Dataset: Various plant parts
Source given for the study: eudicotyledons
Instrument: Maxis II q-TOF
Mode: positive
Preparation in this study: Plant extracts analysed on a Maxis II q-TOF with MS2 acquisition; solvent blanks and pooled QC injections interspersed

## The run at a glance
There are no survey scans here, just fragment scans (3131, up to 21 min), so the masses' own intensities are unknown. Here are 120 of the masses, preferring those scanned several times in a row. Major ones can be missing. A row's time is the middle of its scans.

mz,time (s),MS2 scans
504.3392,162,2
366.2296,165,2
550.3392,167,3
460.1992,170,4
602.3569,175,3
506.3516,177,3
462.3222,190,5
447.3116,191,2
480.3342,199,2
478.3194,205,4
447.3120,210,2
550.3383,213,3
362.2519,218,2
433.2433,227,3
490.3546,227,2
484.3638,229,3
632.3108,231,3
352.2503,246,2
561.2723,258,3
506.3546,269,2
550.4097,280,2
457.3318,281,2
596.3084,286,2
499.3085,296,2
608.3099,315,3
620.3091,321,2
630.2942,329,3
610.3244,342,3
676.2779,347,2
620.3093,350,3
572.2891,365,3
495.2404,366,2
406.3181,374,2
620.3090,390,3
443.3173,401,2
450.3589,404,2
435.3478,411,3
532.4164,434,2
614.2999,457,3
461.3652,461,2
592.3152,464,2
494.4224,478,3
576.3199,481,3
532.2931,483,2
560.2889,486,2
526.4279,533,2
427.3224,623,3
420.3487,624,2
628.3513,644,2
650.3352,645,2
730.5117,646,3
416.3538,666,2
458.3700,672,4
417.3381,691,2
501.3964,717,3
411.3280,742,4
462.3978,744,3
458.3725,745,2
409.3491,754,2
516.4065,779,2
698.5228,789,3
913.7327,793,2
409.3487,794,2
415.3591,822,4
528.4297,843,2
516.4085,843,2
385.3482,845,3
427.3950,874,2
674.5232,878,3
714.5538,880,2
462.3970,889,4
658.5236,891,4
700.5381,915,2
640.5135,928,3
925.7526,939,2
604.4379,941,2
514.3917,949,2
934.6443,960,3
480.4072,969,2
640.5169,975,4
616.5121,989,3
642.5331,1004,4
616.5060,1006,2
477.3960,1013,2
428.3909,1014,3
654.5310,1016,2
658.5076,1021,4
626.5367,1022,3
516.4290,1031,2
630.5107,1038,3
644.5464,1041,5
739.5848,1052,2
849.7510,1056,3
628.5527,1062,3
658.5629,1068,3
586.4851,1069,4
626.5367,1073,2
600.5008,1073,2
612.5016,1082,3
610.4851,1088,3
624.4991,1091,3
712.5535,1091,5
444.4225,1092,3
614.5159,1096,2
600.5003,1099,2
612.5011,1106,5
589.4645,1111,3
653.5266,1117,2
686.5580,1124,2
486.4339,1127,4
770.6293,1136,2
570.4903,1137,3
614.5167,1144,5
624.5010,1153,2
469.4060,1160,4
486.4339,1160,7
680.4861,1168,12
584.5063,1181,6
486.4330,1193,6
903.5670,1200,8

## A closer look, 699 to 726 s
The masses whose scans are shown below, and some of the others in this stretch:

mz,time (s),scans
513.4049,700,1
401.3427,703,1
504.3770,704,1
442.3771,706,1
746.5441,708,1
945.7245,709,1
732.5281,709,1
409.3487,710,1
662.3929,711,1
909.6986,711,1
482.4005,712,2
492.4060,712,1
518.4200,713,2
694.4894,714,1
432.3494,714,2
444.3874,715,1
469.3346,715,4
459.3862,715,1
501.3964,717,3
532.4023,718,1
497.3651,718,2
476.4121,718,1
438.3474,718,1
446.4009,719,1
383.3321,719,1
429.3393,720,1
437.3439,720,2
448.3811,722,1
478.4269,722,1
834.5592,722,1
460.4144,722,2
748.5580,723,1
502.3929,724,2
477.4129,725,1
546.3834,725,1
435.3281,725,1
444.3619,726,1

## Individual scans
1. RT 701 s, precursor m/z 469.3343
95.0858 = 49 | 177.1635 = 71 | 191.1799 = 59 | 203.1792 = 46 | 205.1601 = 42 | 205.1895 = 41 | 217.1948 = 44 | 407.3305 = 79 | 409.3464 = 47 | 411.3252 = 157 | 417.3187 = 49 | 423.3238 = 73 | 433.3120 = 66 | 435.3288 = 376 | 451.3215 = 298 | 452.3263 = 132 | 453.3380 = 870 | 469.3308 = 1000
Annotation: Composition C30H45O4+; not identified further.

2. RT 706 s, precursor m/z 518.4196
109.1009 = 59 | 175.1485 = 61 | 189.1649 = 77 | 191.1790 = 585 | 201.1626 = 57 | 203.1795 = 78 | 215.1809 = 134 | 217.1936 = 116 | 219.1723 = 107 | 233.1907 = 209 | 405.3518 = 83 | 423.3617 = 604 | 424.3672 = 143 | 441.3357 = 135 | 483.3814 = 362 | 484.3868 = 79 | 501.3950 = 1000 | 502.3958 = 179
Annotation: Ion C32H56NO4+, likely [M+NH4]+ of C32H52O4; structure open. Estimated probability 0.95.
Fragment ions:
- 501.3950 = C32H53O4+ (loss of NH3)
- 483.3814 = C32H51O3+ (loss of H2O + NH3)
- 441.3357 = C29H45O3+
- 423.3617 = C30H47O+
- 405.3518 = C30H45+
- 233.1907 = C16H25O+
- 201.1626 = C15H21+
- 109.1009 = C8H13+

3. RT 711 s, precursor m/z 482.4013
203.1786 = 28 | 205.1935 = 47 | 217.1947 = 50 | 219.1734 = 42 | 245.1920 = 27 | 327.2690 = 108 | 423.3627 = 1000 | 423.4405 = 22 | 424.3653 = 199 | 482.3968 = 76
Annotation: Composition C32H52NO2+; not identified further. Another ion of the same compound would help confirm this. Estimated probability 0.92.
Fragment ions:
- 482.3968 = C32H52NO2+ precursor
- 423.3627 = C30H47O+ (loss of C2H5NO)
- 327.2690 = C23H35O+
- 219.1734 = C15H23O+
- 217.1947 = C16H25+

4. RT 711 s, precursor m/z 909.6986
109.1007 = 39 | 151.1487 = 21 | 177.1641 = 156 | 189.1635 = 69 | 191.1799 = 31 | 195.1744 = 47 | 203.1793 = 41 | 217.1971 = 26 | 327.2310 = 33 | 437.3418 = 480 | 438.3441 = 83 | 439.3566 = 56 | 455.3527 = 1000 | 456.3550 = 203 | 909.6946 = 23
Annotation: Composition C60H93O6+; not identified further. Estimated probability 0.94.
Fragment ions:
- 909.6946 = C60H93O6+ precursor
- 455.3527 = C30H47O3+
- 439.3566 = C30H47O2+
- 437.3418 = C30H45O2+
- 195.1744 = C13H23O+
- 177.1641 = C13H21+

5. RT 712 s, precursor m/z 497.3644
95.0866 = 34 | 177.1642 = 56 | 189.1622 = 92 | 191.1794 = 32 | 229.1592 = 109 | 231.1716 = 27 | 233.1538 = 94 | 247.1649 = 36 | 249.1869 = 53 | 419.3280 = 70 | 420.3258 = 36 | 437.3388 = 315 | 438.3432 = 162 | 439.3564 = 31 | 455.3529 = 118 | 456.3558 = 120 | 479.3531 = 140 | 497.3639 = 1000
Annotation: Mass differences fit H2O to 479.3531, C2H2O to 455.3529.

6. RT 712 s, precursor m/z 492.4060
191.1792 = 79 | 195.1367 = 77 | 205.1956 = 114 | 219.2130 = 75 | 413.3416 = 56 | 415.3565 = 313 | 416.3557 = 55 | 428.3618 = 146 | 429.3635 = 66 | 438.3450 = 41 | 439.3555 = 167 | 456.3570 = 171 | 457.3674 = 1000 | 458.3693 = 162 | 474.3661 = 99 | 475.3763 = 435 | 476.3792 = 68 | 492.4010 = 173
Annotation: Composition C30H54NO4+; not identified further. Estimated probability 0.98.
Fragment ions:
- 492.4010 = C30H54NO4+ precursor
- 475.3763 = C30H51O4+ (loss of NH3)
- 457.3674 = C30H49O3+ (loss of H2O + NH3)
- 456.3570 = C30H48O3+•
- 439.3555 = C30H47O2+ (loss of 2 H2O + NH3)
- 415.3565 = C28H47O2+ (loss of C2H7NO2)
- 413.3416 = C28H45O2+
- 205.1956 = C15H25+
- 195.1367 = C12H19O2+

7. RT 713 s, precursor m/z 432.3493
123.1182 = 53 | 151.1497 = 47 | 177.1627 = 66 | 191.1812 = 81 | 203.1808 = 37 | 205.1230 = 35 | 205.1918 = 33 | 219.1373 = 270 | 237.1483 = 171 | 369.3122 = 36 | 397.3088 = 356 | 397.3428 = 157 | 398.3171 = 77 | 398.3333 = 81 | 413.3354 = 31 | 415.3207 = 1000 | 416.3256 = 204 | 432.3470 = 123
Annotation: Ion C27H46NO3+, likely [M+NH4]+ of C27H42O3; structure open. Estimated probability 0.91.
Fragment ions:
- 432.3470 = C27H46NO3+ precursor
- 415.3207 = C27H43O3+ (loss of NH3)
- 397.3088 = C27H41O2+ (loss of H2O + NH3)
- 237.1483 = C14H21O3+
- 219.1373 = C14H19O2+
- 177.1627 = C13H21+

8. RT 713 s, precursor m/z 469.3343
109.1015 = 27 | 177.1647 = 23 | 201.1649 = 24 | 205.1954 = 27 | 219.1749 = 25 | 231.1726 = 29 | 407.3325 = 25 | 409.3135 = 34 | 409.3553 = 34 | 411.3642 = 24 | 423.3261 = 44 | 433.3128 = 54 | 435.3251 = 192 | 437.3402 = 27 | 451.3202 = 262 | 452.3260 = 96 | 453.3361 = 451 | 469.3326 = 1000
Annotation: Composition C30H45O4+; not identified further.

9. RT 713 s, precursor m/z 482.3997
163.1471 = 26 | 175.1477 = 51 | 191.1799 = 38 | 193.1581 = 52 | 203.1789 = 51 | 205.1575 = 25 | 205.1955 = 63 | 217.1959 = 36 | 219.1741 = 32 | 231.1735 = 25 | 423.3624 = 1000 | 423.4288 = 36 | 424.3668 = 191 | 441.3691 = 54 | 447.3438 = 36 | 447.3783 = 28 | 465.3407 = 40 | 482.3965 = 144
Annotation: Ion formula probably C32H52NO2+. Another ion of the same compound would help confirm this. Estimated probability 0.79.
Fragment ions:
- 482.3965 = C32H52NO2+ precursor
- 423.3624 = C30H47O+ (loss of C2H5NO)
- 205.1955 = C15H25+
- 193.1581 = C13H21O+

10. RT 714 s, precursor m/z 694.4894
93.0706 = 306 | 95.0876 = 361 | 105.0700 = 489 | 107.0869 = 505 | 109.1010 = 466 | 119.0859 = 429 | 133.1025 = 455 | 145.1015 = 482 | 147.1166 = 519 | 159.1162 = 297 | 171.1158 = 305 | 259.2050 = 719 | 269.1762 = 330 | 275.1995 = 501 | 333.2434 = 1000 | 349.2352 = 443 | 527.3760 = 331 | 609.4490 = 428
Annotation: By mass alone: 159.1162 C12H15+, 147.1166 C11H15+, 145.1015 C11H13+, 119.0859 C9H11+, 109.1010 C8H13+, 105.0700 C8H9+, 93.0706 C7H9+.

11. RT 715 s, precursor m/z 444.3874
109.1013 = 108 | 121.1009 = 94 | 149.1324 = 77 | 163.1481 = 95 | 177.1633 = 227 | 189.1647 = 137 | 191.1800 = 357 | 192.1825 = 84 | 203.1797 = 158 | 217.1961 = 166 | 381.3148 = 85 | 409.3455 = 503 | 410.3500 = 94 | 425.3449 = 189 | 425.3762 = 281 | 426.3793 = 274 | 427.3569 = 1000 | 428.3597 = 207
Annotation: Composition C29H50NO2+; not identified further. Estimated probability 0.99.
Fragment ions:
- 427.3569 = C29H47O2+ (loss of NH3)
- 409.3455 = C29H45O+ (loss of H2O + NH3)
- 381.3148 = C27H41O+
- 217.1961 = C16H25+
- 177.1633 = C13H21+
- 109.1013 = C8H13+

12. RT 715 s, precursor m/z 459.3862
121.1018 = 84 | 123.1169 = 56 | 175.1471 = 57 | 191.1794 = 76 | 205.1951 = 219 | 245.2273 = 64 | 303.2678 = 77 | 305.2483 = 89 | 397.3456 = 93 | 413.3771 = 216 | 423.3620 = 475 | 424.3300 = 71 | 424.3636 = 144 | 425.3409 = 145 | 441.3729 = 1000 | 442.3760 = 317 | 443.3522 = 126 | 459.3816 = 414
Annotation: Ion C30H51O3+, likely [M+H]+ of C30H50O3; structure open. Estimated probability 0.98.
Fragment ions:
- 459.3816 = C30H51O3+ precursor
- 443.3522 = C29H47O3+ (loss of CH4)
- 441.3729 = C30H49O2+ (loss of H2O)
- 425.3409 = C29H45O2+
- 423.3620 = C30H47O+ (loss of 2 H2O)
- 413.3771 = C29H49O+ (loss of CH2O2)
- 397.3456 = C28H45O+ (loss of C2H6O2)
- 305.2483 = C20H33O2+
- 303.2678 = C21H35O+
- 245.2273 = C18H29+
- 205.1951 = C15H25+

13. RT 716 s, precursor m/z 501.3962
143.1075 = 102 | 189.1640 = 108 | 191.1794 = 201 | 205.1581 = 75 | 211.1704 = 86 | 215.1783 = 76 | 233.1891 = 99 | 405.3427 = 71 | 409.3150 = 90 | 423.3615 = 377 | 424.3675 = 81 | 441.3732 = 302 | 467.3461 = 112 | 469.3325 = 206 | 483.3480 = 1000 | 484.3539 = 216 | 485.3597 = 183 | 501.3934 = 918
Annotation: Ion formula probably C32H53O4+.

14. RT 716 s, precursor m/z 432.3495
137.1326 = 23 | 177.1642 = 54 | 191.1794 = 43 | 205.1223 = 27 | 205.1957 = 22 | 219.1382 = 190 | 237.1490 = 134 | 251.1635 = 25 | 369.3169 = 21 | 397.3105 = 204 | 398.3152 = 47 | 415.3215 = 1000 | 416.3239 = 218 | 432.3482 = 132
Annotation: Composition C27H46NO3+; not identified further. Estimated probability 0.99.
Fragment ions:
- 432.3482 = C27H46NO3+ precursor
- 415.3215 = C27H43O3+ (loss of NH3)
- 397.3105 = C27H41O2+ (loss of H2O + NH3)
- 237.1490 = C14H21O3+
- 219.1382 = C14H19O2+
- 177.1642 = C13H21+

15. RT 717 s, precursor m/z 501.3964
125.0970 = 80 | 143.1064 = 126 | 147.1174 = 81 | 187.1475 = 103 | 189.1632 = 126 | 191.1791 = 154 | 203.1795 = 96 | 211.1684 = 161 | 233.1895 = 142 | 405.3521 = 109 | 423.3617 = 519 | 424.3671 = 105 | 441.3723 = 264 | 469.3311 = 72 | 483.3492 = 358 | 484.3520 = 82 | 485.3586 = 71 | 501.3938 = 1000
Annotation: Composition C32H53O4+; not identified further. Estimated probability 1.00.
Fragment ions:
- 501.3938 = C32H53O4+ precursor
- 441.3723 = C30H49O2+ (loss of C2H4O2)
- 423.3617 = C30H47O+ (loss of C2H6O3)
- 405.3521 = C30H45+
- 233.1895 = C16H25O+
- 211.1684 = C13H23O2+
- 187.1475 = C14H19+
- 147.1174 = C11H15+
- 143.1064 = C8H15O2+
- 125.0970 = C8H13O+

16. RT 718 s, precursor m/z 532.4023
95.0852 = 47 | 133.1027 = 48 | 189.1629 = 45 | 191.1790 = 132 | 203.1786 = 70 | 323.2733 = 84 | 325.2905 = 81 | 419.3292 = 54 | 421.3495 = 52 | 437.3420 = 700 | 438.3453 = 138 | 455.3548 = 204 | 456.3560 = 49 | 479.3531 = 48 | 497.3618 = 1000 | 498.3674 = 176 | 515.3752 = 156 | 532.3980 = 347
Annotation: Ion C32H54NO5+, likely [M+NH4]+ of C32H50O5; structure open. Estimated probability 0.93. Class: Prenol lipids.
Fragment ions:
- 532.3980 = C32H54NO5+ precursor
- 515.3752 = C32H51O5+ (loss of NH3)
- 497.3618 = C32H49O4+ (loss of H2O + NH3)
- 479.3531 = C32H47O3+ (loss of 2 H2O + NH3)
- 437.3420 = C30H45O2+
- 419.3292 = C30H43O+
- 325.2905 = C24H37+
- 323.2733 = C24H35+
- 95.0852 = C7H11+

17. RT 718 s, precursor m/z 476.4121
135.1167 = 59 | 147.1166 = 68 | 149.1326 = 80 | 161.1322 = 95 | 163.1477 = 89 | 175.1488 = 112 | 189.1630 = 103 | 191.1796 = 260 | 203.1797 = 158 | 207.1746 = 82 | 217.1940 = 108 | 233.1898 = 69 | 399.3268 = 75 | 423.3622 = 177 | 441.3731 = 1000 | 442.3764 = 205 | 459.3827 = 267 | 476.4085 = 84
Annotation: Composition C30H54NO3+; not identified further. Estimated probability 1.00.
Fragment ions:
- 476.4085 = C30H54NO3+ precursor
- 459.3827 = C30H51O3+ (loss of NH3)
- 441.3731 = C30H49O2+ (loss of H2O + NH3)
- 423.3622 = C30H47O+ (loss of 2 H2O + NH3)
- 399.3268 = C27H43O2+
- 233.1898 = C16H25O+
- 217.1940 = C16H25+
- 207.1746 = C14H23O+
- 147.1166 = C11H15+

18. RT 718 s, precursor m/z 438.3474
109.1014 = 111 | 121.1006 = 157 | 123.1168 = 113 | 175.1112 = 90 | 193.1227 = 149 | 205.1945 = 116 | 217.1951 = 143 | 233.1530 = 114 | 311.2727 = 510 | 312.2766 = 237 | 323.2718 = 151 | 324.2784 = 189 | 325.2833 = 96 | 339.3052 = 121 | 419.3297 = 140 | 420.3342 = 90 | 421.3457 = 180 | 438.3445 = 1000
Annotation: Composition C30H45O2+; not identified further. The selected precursor is its M+1 isotope peak. Estimated probability 0.94.

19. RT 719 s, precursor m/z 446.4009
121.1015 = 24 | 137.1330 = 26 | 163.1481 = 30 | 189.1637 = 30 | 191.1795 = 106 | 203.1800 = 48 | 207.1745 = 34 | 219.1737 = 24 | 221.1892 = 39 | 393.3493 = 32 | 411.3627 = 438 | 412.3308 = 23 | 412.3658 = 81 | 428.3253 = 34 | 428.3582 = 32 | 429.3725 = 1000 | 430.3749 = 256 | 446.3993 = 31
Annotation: Composition C29H52NO2+; not identified further. Estimated probability 1.00.
Fragment ions:
- 446.3993 = C29H52NO2+ precursor
- 429.3725 = C29H49O2+ (loss of NH3)
- 411.3627 = C29H47O+ (loss of H2O + NH3)

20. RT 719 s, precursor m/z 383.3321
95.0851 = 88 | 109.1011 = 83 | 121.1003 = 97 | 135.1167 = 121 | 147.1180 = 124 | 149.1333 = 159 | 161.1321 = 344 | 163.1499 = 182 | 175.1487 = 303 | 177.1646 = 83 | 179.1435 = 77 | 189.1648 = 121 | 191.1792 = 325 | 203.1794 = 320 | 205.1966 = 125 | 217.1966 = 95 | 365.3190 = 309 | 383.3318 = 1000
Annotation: Composition C27H43O+; not identified further. Estimated probability 0.99.
Fragment ions:
- 383.3318 = C27H43O+ precursor
- 365.3190 = C27H41+ (loss of H2O)
- 179.1435 = C12H19O+
- 177.1646 = C13H21+
- 109.1011 = C8H13+
- 95.0851 = C7H11+

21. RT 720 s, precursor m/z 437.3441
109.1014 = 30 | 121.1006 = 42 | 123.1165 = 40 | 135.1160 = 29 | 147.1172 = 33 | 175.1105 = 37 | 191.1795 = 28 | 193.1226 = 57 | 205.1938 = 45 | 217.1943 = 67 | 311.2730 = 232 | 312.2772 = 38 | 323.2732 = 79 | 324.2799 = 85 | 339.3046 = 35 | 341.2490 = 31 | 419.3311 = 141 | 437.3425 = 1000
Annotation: Composition C30H45O2+; not identified further. Estimated probability 1.00.
Fragment ions:
- 437.3425 = C30H45O2+ precursor
- 419.3311 = C30H43O+ (loss of H2O)
- 341.2490 = C23H33O2+ (loss of C7H12)
- 339.3046 = C25H39+ (loss of C5H6O2)
- 324.2799 = C24H36+•
- 323.2732 = C24H35+
- 311.2730 = C23H35+
- 217.1943 = C16H25+
- 193.1226 = C12H17O2+
- 147.1172 = C11H15+
- 109.1014 = C8H13+

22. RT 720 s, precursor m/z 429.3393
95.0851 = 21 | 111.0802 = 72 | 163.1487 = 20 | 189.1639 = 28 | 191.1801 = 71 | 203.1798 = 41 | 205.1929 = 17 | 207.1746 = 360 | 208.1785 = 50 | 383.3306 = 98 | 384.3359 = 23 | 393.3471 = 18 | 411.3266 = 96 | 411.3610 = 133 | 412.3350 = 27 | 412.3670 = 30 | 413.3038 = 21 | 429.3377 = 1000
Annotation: Composition C28H45O3+; not identified further. Estimated probability 0.99.
Fragment ions:
- 429.3377 = C28H45O3+ precursor
- 413.3038 = C27H41O3+ (loss of CH4)
- 411.3266 = C28H43O2+ (loss of H2O)
- 383.3306 = C27H43O+ (loss of CH2O2)
- 207.1746 = C14H23O+
- 111.0802 = C7H11O+
- 95.0851 = C7H11+

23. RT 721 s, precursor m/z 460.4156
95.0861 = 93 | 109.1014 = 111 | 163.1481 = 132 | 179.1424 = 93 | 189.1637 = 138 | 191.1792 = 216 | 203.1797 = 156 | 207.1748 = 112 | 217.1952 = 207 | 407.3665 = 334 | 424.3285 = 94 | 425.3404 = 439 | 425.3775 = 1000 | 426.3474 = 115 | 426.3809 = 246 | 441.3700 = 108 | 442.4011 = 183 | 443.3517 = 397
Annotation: Ion C30H54NO2+, likely [M+NH4]+ of C30H50O2; structure open. Estimated probability 0.98.
Fragment ions:
- 425.3775 = C30H49O+ (loss of H2O + NH3)
- 407.3665 = C30H47+ (loss of 2 H2O + NH3)
- 217.1952 = C16H25+
- 207.1748 = C14H23O+
- 179.1424 = C12H19O+
- 109.1014 = C8H13+
- 95.0861 = C7H11+

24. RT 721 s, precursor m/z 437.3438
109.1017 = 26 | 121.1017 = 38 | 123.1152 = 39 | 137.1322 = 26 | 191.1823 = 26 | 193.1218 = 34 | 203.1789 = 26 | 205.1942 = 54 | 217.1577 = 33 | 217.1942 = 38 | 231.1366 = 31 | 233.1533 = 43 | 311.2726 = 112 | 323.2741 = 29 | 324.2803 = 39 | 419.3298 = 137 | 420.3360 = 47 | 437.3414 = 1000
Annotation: Composition C30H45O2+; not identified further. Estimated probability 0.99.
Fragment ions:
- 437.3414 = C30H45O2+ precursor
- 419.3298 = C30H43O+ (loss of H2O)
- 324.2803 = C24H36+•
- 323.2741 = C24H35+
- 311.2726 = C23H35+
- 233.1533 = C15H21O2+
- 231.1366 = C15H19O2+
- 217.1942 = C16H25+
- 217.1577 = C15H21O+
- 205.1942 = C15H25+
- 193.1218 = C12H17O2+
- 137.1322 = C10H17+
- 109.1017 = C8H13+

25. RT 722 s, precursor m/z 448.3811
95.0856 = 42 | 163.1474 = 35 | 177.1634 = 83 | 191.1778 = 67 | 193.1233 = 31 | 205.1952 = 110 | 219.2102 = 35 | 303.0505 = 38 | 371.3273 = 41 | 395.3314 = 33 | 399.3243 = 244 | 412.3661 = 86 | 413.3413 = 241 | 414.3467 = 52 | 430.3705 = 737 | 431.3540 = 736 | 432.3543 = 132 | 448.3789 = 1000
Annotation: Composition C28H50NO3+; not identified further. Estimated probability 0.99.
Fragment ions:
- 448.3789 = C28H50NO3+ precursor
- 431.3540 = C28H47O3+ (loss of NH3)
- 430.3705 = C28H48NO2+ (loss of H2O)
- 413.3413 = C28H45O2+ (loss of H2O + NH3)
- 399.3243 = C27H43O2+
- 395.3314 = C28H43O+ (loss of 2 H2O + NH3)
- 219.2102 = C16H27+
- 205.1952 = C15H25+
- 193.1233 = C12H17O2+
- 177.1634 = C13H21+
- 95.0856 = C7H11+

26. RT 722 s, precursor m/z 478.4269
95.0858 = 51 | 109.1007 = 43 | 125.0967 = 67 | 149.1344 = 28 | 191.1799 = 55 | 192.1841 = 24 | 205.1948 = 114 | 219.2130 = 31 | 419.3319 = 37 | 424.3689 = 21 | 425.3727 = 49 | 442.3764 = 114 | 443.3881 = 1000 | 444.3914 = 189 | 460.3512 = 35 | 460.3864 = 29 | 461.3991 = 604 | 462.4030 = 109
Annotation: Ion C30H56NO3+, likely [M+NH4]+ of C30H52O3; structure open. Estimated probability 0.94.
Fragment ions:
- 461.3991 = C30H53O3+ (loss of NH3)
- 443.3881 = C30H51O2+ (loss of H2O + NH3)
- 205.1948 = C15H25+
- 125.0967 = C8H13O+
- 109.1007 = C8H13+
- 95.0858 = C7H11+

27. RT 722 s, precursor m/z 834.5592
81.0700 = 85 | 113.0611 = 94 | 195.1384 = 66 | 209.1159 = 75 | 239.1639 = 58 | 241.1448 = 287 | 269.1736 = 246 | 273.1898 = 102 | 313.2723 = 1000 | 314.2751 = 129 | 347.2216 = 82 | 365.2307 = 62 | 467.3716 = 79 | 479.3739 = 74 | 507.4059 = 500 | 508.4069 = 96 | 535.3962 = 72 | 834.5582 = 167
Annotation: By mass alone: 81.0700 C6H9+.

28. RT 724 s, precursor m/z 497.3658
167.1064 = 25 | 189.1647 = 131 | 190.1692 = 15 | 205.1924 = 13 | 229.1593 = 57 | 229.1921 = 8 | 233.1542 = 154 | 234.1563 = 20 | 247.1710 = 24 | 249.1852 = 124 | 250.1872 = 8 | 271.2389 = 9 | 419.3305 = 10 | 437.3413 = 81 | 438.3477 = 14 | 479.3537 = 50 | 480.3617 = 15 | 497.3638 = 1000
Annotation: Composition C32H49O4+; not identified further. Estimated probability 1.00.
Fragment ions:
- 497.3638 = C32H49O4+ precursor
- 479.3537 = C32H47O3+ (loss of H2O)
- 437.3413 = C30H45O2+ (loss of C2H4O2)
- 419.3305 = C30H43O+ (loss of C2H6O3)
- 249.1852 = C16H25O2+
- 233.1542 = C15H21O2+
- 229.1593 = C16H21O+
- 167.1064 = C10H15O2+

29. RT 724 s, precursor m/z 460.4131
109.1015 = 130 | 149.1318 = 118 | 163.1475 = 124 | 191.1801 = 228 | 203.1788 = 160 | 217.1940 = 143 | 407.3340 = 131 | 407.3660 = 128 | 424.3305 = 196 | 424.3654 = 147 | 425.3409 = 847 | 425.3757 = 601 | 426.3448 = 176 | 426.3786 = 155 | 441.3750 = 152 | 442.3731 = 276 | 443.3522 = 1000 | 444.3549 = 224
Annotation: Mass differences fit H2O + NH3 to 425.3757. By mass alone: 109.1015 C8H13+.

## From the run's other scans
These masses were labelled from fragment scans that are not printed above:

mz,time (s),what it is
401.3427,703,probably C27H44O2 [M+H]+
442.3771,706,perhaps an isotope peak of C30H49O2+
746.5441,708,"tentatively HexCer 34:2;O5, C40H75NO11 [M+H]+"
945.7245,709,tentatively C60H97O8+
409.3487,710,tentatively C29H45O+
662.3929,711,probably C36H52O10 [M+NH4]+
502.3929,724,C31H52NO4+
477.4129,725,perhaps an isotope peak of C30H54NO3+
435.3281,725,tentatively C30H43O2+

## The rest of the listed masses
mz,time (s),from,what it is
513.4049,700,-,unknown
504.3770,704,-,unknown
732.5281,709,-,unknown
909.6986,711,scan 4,C60H93O6+
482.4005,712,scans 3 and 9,probably C32H52NO2+
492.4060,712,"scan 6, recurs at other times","C30H54NO4+ (perhaps background, or a peak's tail)"
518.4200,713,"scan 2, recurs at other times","probably C32H52O4 [M+NH4]+ (perhaps background, or a peak's tail)"
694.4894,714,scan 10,unknown
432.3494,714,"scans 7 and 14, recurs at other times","probably C27H42O3 [M+NH4]+ (perhaps background, or a peak's tail)"
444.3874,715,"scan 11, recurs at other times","C29H50NO2+ (perhaps background, or a peak's tail)"
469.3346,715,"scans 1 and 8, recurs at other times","probably C30H45O4+ (perhaps background, or a peak's tail)"
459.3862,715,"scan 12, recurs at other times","probably C30H50O3 [M+H]+ (perhaps background, or a peak's tail)"
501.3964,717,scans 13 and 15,tentatively C32H53O4+
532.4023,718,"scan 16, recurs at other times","probably C32H50O5 [M+NH4]+ (perhaps background, or a peak's tail)"
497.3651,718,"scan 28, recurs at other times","C32H49O4+ (perhaps background, or a peak's tail)"
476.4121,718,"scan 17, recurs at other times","C30H54NO3+ (perhaps background, or a peak's tail)"
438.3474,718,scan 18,perhaps an isotope peak of C30H45O2+
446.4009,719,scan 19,C29H52NO2+
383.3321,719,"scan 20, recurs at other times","C27H43O+ (perhaps background, or a peak's tail)"
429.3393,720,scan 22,C28H45O3+
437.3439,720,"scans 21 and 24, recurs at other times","C30H45O2+ (perhaps background, or a peak's tail)"
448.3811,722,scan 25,C28H50NO3+
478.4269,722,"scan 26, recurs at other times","probably C30H52O3 [M+NH4]+ (perhaps background, or a peak's tail)"
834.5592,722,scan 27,unknown
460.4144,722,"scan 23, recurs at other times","probably C30H50O2 [M+NH4]+ (perhaps background, or a peak's tail)"
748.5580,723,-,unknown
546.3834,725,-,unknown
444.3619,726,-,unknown